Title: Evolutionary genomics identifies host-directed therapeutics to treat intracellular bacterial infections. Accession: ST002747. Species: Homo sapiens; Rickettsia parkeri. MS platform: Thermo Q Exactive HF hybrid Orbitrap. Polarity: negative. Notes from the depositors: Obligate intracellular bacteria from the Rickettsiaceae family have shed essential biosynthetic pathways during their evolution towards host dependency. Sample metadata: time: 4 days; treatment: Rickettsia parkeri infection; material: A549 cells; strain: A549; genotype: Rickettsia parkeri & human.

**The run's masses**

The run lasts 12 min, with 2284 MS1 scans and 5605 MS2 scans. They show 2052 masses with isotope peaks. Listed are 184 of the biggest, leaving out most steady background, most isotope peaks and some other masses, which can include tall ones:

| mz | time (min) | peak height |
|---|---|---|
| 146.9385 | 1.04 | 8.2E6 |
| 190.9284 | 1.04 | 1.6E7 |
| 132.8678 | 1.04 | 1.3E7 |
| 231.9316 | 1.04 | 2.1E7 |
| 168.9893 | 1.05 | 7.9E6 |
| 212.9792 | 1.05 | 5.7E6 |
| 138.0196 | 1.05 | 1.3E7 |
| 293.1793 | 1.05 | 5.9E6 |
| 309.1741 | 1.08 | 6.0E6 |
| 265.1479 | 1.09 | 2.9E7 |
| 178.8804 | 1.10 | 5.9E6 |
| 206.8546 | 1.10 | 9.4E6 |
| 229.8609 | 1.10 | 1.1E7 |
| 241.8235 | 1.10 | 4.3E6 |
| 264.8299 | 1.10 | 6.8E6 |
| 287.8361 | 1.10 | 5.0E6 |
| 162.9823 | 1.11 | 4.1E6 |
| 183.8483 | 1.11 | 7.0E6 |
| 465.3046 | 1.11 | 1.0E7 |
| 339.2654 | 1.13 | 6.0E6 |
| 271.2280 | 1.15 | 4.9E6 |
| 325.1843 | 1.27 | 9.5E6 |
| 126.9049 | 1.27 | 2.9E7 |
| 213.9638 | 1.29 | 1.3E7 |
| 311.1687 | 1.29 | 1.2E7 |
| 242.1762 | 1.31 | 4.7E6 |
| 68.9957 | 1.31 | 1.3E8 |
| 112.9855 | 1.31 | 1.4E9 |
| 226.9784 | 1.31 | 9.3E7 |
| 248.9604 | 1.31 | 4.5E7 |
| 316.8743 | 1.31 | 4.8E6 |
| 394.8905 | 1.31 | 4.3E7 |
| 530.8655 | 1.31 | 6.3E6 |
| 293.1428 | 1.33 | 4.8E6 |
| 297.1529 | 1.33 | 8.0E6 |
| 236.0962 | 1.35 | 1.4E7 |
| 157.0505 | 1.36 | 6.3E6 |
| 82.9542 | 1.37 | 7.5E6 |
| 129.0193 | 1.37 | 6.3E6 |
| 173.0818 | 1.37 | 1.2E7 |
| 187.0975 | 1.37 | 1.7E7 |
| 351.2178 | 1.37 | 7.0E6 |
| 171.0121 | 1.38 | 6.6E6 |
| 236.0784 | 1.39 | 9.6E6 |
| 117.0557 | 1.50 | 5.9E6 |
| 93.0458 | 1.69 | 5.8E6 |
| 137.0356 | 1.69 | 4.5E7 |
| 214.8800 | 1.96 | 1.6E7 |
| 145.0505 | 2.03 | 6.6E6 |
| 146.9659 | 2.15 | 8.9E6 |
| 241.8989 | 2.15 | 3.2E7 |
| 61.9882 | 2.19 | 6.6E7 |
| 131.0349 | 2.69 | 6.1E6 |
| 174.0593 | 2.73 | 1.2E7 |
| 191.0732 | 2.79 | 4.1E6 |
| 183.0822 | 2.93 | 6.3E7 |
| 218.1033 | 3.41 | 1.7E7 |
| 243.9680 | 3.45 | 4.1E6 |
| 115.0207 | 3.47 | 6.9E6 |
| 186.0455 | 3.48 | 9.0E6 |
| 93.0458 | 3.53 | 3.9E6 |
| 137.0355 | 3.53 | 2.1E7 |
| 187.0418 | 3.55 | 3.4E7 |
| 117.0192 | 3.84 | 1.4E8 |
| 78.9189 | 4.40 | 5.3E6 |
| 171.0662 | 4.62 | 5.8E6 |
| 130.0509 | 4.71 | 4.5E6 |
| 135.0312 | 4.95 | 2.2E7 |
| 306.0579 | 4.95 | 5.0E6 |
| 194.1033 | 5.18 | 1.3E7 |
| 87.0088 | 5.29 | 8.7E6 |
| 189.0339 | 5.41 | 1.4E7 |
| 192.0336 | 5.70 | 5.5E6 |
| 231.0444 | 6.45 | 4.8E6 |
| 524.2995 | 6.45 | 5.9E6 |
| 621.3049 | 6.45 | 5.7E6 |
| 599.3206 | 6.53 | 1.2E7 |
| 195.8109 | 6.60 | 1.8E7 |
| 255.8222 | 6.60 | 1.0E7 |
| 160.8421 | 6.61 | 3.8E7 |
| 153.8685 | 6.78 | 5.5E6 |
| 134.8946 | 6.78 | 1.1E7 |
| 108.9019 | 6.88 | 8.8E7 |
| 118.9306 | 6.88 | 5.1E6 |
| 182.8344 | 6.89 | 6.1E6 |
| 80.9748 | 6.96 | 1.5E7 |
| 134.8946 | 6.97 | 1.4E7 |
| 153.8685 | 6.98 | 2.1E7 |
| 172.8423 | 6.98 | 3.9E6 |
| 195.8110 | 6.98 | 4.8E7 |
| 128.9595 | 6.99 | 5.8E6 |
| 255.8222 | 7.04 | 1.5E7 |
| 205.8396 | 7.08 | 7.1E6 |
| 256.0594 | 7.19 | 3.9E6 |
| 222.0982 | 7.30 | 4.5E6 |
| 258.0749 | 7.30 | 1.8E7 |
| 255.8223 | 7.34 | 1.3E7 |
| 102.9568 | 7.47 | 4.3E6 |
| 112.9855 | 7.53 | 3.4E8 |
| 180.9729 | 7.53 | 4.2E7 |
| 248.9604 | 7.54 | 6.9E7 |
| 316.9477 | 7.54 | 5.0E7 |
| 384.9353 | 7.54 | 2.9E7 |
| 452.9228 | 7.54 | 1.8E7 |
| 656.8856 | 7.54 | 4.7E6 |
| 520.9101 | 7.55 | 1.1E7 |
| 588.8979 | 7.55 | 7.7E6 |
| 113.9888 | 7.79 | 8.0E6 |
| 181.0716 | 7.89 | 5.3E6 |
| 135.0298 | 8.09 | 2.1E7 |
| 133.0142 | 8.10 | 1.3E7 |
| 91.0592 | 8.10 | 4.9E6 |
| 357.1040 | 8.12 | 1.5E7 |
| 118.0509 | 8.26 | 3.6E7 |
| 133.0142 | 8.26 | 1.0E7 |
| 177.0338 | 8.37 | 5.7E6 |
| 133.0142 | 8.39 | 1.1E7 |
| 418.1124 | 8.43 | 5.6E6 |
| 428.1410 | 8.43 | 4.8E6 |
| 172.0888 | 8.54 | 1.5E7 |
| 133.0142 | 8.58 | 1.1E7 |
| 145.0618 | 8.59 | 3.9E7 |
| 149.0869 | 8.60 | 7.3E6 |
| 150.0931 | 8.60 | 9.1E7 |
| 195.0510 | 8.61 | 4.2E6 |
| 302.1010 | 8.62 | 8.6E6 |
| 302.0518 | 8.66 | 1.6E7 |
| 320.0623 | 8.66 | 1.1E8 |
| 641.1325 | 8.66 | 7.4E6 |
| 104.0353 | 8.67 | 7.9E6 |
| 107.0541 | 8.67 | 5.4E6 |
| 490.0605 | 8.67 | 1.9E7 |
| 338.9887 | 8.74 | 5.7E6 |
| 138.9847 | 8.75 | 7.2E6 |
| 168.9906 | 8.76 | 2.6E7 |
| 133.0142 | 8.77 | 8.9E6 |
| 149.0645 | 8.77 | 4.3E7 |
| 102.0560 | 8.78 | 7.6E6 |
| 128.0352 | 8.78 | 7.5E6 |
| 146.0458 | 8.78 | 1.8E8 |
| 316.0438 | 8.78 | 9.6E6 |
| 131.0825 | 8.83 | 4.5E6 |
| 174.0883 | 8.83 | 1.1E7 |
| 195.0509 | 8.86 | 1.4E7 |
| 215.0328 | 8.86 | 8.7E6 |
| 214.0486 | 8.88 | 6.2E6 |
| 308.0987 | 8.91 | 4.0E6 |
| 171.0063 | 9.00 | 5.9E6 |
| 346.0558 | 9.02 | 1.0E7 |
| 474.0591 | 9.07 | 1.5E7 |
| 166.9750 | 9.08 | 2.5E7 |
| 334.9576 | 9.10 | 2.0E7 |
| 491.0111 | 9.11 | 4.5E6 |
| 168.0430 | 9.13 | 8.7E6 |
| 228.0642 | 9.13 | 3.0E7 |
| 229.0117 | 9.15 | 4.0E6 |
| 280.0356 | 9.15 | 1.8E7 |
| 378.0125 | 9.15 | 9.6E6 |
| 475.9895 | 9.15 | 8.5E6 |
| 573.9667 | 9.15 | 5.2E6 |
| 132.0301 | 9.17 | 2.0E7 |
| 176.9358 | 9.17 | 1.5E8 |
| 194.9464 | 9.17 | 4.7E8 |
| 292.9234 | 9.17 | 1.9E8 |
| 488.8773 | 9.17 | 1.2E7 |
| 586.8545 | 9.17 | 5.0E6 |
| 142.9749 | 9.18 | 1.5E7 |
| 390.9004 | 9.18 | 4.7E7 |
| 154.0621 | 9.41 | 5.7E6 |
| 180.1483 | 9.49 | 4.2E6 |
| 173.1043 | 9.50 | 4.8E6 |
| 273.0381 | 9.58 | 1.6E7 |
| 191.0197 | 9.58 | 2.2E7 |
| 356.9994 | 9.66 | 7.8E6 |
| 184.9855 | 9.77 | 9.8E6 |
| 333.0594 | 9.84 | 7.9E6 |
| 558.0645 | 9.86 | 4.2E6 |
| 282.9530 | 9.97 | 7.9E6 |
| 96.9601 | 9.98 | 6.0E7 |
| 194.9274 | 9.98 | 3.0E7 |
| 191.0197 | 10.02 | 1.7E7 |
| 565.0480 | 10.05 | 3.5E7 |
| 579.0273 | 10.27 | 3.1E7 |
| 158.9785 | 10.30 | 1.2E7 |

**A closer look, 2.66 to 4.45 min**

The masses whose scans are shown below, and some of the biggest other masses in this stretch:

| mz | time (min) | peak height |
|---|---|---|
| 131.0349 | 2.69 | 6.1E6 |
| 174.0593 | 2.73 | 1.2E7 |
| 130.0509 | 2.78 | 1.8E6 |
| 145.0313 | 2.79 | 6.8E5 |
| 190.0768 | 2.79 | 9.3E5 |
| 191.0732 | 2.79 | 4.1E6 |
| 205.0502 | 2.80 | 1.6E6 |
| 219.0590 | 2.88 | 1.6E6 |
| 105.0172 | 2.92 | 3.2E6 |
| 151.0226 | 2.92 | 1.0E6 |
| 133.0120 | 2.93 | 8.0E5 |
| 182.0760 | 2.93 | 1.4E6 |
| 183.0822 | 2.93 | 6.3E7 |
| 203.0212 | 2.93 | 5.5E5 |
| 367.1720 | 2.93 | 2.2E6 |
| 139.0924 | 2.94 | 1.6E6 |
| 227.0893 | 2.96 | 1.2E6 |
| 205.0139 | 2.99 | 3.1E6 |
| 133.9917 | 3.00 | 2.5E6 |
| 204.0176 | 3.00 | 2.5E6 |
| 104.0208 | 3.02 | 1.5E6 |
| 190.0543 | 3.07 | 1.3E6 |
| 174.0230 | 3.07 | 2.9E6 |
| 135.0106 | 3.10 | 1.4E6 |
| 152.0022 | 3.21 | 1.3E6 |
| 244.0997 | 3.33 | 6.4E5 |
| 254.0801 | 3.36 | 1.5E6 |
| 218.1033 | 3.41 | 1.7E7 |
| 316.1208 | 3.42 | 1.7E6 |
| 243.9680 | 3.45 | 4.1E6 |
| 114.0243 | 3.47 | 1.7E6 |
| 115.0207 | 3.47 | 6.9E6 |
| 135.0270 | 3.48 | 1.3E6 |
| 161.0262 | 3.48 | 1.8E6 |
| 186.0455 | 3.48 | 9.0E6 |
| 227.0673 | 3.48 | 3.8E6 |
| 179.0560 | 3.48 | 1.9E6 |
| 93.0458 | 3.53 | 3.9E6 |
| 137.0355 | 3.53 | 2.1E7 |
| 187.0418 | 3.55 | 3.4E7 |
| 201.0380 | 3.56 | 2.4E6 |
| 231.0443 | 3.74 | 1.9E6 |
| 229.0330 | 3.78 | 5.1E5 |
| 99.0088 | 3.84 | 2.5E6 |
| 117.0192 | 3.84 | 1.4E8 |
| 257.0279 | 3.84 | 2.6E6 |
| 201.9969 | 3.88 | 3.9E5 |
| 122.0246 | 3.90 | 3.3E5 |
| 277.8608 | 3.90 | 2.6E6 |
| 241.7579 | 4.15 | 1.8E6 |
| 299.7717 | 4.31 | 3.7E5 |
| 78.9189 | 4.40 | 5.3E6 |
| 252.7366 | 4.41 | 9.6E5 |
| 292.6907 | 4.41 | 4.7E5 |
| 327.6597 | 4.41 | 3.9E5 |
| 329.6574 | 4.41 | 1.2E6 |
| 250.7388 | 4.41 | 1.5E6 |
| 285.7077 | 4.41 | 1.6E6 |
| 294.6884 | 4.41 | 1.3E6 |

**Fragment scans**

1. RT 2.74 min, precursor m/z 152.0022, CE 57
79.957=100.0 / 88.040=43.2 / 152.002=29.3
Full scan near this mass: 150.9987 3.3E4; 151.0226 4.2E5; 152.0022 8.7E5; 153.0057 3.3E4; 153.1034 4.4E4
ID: Ion C3H6NO4S-, likely [M-H]- of C3H7NO4S; structure open. (p = 0.99).
Fragment ions:
- 88.040 = C3H6NO2-
- 152.002 = C3H6NO4S- (precursor)
Candidates for C3H7NO4S [M-H]-, with the chance of each:
- 2-amino-1-oxopropane-1-sulfonic acid, CC(N)C(=O)S(=O)(=O)O, p=0.22
- dimethylamino(oxo)methanesulfonic acid, CN(C)C(=O)S(=O)(=O)O, p=0.11
- 2-(methylamino)-2-oxoethanesulfonic acid, CNC(=O)CS(=O)(=O)O, p=0.06
- something else, p=0.61

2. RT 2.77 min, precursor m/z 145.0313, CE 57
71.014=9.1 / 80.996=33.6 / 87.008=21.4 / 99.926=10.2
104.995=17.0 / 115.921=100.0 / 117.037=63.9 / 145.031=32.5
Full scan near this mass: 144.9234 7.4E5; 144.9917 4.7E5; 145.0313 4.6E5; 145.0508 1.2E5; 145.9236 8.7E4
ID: Precursor loses CO to 117.037. The spectrum may be mixed.

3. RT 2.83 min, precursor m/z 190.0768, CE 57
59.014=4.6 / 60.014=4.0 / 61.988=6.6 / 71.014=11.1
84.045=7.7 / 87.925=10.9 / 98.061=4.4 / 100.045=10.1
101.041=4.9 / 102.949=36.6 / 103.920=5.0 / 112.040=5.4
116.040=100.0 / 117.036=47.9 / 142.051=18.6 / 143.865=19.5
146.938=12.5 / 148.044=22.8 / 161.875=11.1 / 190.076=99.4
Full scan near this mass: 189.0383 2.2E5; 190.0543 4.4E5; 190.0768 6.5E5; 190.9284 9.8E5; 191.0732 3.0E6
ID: Unknown.

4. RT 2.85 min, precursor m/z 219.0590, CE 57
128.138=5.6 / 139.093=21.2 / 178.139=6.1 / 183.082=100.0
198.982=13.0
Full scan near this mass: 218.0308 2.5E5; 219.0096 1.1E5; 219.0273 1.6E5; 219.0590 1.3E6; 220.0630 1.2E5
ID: Level 4: C10H14ClFO2 | [M-H]-.
Fragment ions:
- 139.093 = C9H12F-
- 183.082 = C10H12FO2-

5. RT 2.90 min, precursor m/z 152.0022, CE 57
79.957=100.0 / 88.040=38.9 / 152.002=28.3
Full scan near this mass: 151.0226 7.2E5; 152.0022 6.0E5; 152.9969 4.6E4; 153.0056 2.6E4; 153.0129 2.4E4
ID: Ion C3H6NO4S-, likely [M-H]- of C3H7NO4S; structure open. (p = 0.90).
Fragment ions:
- 88.040 = C3H6NO2-
- 152.002 = C3H6NO4S- (precursor)
Candidates for C3H7NO4S [M-H]-, with the chance of each:
- 2-(methylamino)-2-oxoethanesulfonic acid, CNC(=O)CS(=O)(=O)O, p=0.23
- 1-amino-1-oxopropane-2-sulfonic acid, CC(C(N)=O)S(=O)(=O)O, p=0.05
- 3-amino-2-oxopropane-1-sulfonic acid, NCC(=O)CS(=O)(=O)O, p=0.03
- something else, p=0.69

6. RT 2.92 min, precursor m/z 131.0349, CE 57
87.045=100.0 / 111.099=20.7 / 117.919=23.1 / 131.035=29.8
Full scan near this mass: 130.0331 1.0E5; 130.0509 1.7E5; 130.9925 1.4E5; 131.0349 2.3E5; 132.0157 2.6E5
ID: Ion C5H7O4-, likely [M-H]- of C5H8O4; structure open. (p = 0.99).
Fragment ions:
- 87.045 = C4H7O2-
- 131.035 = C5H7O4- (precursor)
Candidates for C5H8O4 [M-H]-, with the chance of each:
- Glutaric acid, O=C(O)CCCC(=O)O, p=0.06
- Dimethylmalonic acid, CC(C)(C(=O)O)C(=O)O, p=0.05
- 2,3-dihydroxypent-2-enoic acid, CCC(O)=C(O)C(=O)O, p=0.03
- something else, p=0.86

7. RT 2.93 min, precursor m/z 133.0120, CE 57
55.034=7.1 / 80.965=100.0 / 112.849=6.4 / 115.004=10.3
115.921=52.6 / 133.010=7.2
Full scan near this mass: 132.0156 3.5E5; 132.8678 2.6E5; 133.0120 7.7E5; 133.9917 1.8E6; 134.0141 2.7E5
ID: Likely inorganic or metal-containing ion. This scan alone may not settle the call. (p = 0.78)

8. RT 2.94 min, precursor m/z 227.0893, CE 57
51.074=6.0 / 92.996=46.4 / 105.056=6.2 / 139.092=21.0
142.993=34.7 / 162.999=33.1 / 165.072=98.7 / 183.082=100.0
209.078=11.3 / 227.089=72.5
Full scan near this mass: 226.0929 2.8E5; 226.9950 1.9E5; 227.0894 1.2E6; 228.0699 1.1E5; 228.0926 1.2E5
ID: Precursor loses H2O to 209.078.

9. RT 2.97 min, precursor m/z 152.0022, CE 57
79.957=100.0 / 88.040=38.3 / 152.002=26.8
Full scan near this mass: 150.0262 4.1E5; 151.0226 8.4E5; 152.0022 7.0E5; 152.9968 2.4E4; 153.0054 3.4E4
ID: Ion C3H6NO4S-, likely [M-H]- of C3H7NO4S; structure open. (p = 0.90).
Fragment ions:
- 88.040 = C3H6NO2-
- 152.002 = C3H6NO4S- (precursor)
Candidates for C3H7NO4S [M-H]-, with the chance of each:
- 2-(methylamino)-2-oxoethanesulfonic acid, CNC(=O)CS(=O)(=O)O, p=0.22
- 1-amino-1-oxopropane-2-sulfonic acid, CC(C(N)=O)S(=O)(=O)O, p=0.06
- something else, p=0.72

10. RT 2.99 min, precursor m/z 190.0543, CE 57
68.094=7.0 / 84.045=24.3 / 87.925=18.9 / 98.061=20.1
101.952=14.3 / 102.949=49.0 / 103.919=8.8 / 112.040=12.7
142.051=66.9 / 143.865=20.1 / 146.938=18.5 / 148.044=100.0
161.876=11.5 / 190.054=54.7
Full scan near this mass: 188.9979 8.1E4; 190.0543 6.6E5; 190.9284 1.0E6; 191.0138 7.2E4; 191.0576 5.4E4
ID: N-acetyl-dl-methionine, CSCCC(NC(C)=O)C(=O)O; C7H13NO3S, [M-H]-. No standard was run. (p = 1.00).
Fragment ions:
- 84.045 = C4H6NO-
- 98.061 = C5H8NO-
- 112.040 = C5H6NO2-
- 142.051 = C6H8NO3-
- 148.044 = C5H10NO2S-
- 190.054 = C7H12NO3S- (precursor)
Candidates for C7H13NO3S [M-H]-, with the chance of each:
- N-acetyl-dl-methionine, CSCCC(NC(C)=O)C(=O)O, p=1.00
- something else, p=0.00

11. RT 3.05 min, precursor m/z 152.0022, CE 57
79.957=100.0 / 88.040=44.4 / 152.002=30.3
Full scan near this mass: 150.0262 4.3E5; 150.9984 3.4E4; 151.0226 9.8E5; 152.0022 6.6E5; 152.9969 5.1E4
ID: Ion C3H6NO4S-, likely [M-H]- of C3H7NO4S; structure open. (p = 0.91).
Fragment ions:
- 88.040 = C3H6NO2-
- 152.002 = C3H6NO4S- (precursor)
Candidates for C3H7NO4S [M-H]-, with the chance of each:
- 2-(methylamino)-2-oxoethanesulfonic acid, CNC(=O)CS(=O)(=O)O, p=0.23
- 1-amino-1-oxopropane-2-sulfonic acid, CC(C(N)=O)S(=O)(=O)O, p=0.05
- something else, p=0.72

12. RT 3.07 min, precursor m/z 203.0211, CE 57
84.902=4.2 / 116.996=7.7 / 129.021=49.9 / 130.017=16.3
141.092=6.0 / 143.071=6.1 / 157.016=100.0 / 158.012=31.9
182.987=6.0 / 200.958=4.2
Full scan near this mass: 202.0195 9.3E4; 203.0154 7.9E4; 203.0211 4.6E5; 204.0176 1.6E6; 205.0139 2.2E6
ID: Precursor loses CH2O2 to 157.016, C2H2O3 to 129.021.

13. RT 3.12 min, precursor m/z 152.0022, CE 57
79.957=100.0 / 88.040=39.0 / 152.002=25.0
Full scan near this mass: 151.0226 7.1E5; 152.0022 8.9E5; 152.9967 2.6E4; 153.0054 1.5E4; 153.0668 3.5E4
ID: Ion C3H6NO4S-, likely [M-H]- of C3H7NO4S; structure open. (p = 0.99).
Fragment ions:
- 88.040 = C3H6NO2-
- 152.002 = C3H6NO4S- (precursor)
Candidates for C3H7NO4S [M-H]-, with the chance of each:
- 2-amino-1-oxopropane-1-sulfonic acid, CC(N)C(=O)S(=O)(=O)O, p=0.22
- dimethylamino(oxo)methanesulfonic acid, CN(C)C(=O)S(=O)(=O)O, p=0.11
- 2-(methylamino)-2-oxoethanesulfonic acid, CNC(=O)CS(=O)(=O)O, p=0.06
- something else, p=0.61

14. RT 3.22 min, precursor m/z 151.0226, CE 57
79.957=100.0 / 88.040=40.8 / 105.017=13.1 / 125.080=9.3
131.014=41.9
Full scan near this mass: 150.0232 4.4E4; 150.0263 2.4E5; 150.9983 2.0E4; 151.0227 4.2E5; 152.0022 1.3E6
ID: Precursor loses CH2O2 to 105.017.

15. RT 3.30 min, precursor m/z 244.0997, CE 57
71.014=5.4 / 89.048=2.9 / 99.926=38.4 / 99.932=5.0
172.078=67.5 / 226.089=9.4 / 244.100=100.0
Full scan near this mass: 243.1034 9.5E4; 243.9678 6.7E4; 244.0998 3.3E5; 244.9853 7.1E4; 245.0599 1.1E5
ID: Precursor loses H2O to 226.089.

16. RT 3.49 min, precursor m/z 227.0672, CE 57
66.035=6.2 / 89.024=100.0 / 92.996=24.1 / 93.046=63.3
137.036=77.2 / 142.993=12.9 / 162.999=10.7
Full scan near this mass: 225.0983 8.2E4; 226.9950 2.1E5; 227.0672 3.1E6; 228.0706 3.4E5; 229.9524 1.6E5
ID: Ion formula probably C9H11N2O5-. (p = 0.87).
Fragment ions:
- 66.035 = C4H4N-
- 89.024 = C3H5O3-
- 93.046 = C5H5N2-
- 137.036 = C6H5N2O2-

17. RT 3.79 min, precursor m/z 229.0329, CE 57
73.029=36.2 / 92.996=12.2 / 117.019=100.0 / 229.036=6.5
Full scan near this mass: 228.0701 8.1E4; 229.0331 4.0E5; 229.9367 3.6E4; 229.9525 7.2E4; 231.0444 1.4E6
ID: Ion formula probably C9H9O7-. (p = 0.74).
Fragment ions:
- 73.029 = C3H5O2-
- 117.019 = C4H5O4-
- 229.036 = C9H9O7- (precursor)

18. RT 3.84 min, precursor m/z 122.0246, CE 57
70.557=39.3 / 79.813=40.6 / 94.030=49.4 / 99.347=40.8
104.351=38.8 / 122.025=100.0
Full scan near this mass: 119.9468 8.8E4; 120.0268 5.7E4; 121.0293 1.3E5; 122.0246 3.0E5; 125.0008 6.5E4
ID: Ion formula C6H4NO2-; adduct and structure open. This scan alone may not settle the call. Some main peaks are unassigned, so the spectrum may be mixed.

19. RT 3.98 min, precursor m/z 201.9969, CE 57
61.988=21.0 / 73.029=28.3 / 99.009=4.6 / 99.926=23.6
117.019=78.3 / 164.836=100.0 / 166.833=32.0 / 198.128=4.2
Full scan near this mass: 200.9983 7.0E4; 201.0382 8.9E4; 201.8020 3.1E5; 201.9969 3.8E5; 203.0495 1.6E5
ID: Not annotated.

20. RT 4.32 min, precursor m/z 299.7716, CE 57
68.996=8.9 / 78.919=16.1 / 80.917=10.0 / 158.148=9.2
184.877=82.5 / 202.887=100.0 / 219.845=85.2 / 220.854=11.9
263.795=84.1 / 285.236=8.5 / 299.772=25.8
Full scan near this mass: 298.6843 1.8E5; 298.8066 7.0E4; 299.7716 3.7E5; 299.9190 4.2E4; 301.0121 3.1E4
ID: Likely inorganic or metal-containing ion. (p = 0.80)

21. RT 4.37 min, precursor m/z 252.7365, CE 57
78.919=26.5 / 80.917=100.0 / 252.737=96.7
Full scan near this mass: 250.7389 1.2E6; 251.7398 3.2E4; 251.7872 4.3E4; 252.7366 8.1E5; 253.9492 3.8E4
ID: Likely inorganic or metal-containing ion. (p = 0.65)

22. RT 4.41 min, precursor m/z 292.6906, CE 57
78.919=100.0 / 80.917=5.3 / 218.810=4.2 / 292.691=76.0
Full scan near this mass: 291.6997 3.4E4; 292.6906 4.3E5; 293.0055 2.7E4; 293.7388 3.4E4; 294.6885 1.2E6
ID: Likely inorganic or metal-containing ion. (p = 0.65)

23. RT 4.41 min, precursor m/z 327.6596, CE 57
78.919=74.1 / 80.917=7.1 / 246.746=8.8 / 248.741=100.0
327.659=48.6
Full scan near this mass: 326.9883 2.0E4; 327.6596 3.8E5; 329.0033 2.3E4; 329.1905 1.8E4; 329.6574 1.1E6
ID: Likely inorganic or metal-containing ion. (p = 0.80)

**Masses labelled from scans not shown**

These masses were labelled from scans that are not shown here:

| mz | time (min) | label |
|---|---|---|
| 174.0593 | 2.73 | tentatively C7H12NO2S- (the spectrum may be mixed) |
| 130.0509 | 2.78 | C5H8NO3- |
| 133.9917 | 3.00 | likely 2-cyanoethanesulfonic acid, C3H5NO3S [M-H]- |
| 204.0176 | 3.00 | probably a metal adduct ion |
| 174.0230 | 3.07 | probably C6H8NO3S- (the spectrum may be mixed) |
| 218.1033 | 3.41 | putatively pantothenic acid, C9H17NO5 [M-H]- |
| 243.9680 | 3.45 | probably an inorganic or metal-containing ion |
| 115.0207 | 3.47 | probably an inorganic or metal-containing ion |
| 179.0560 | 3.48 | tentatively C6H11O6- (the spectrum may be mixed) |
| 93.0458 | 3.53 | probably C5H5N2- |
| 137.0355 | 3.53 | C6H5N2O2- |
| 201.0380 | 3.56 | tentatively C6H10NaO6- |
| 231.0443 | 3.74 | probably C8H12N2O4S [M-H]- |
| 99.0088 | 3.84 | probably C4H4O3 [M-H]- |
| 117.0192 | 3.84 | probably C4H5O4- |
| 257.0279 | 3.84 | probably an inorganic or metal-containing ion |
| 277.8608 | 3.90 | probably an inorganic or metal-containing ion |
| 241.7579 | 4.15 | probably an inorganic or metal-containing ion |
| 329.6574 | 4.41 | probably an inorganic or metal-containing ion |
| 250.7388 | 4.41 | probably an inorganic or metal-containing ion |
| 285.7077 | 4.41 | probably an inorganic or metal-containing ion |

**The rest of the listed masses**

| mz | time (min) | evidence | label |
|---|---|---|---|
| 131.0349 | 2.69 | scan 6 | probably C5H8O4 [M-H]- |
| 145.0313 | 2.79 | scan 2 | unknown |
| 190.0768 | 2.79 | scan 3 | unknown |
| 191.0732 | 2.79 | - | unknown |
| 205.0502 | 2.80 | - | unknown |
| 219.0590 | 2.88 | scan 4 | probably C10H14ClFO2 [M-H]- |
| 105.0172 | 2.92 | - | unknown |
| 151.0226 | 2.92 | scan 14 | unknown |
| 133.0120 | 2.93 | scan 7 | probably an inorganic or metal-containing ion |
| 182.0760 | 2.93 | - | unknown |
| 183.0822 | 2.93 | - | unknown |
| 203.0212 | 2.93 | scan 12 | unknown |
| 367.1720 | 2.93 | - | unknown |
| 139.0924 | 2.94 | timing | probably an in-source fragment of the molecule that gives 219.0590 (C10H14ClFO2) |
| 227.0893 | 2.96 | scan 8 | unknown |
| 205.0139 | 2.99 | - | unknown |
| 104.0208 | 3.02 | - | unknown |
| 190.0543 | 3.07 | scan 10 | N-acetyl-dl-methionine, C7H13NO3S [M-H]- |
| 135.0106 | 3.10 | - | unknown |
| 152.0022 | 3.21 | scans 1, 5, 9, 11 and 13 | probably C3H7NO4S [M-H]- |
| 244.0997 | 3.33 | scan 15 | unknown |
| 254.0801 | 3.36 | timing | probably [M+Cl]- of the molecule that gives 218.1033 (putatively pantothenic acid) |
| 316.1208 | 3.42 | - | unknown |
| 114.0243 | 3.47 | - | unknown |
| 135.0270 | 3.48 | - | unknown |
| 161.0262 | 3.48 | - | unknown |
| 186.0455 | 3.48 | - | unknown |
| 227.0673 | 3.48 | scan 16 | tentatively C9H11N2O5- |
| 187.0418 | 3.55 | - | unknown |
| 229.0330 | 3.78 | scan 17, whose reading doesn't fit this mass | unknown |
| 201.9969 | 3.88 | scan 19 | unknown |
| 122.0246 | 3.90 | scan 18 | probably C6H4NO2- (the spectrum may be mixed) |
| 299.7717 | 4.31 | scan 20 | probably an inorganic or metal-containing ion |
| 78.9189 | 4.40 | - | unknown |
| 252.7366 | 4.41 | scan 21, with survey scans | probably an isotope peak of 250.7388 |
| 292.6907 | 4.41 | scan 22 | probably an inorganic or metal-containing ion |
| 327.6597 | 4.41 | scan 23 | probably an inorganic or metal-containing ion |
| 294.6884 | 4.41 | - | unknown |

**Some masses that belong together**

- At 2.88 min, 2 masses probably come from one molecule, C10H14ClFO2: 219.0590 [M-H]- and 139.0924 fragment.
- At 3.41 min, 2 masses probably come from one molecule, putatively pantothenic acid (C9H17NO5): 218.1033 [M-H]- and 254.0801 [M+Cl]-.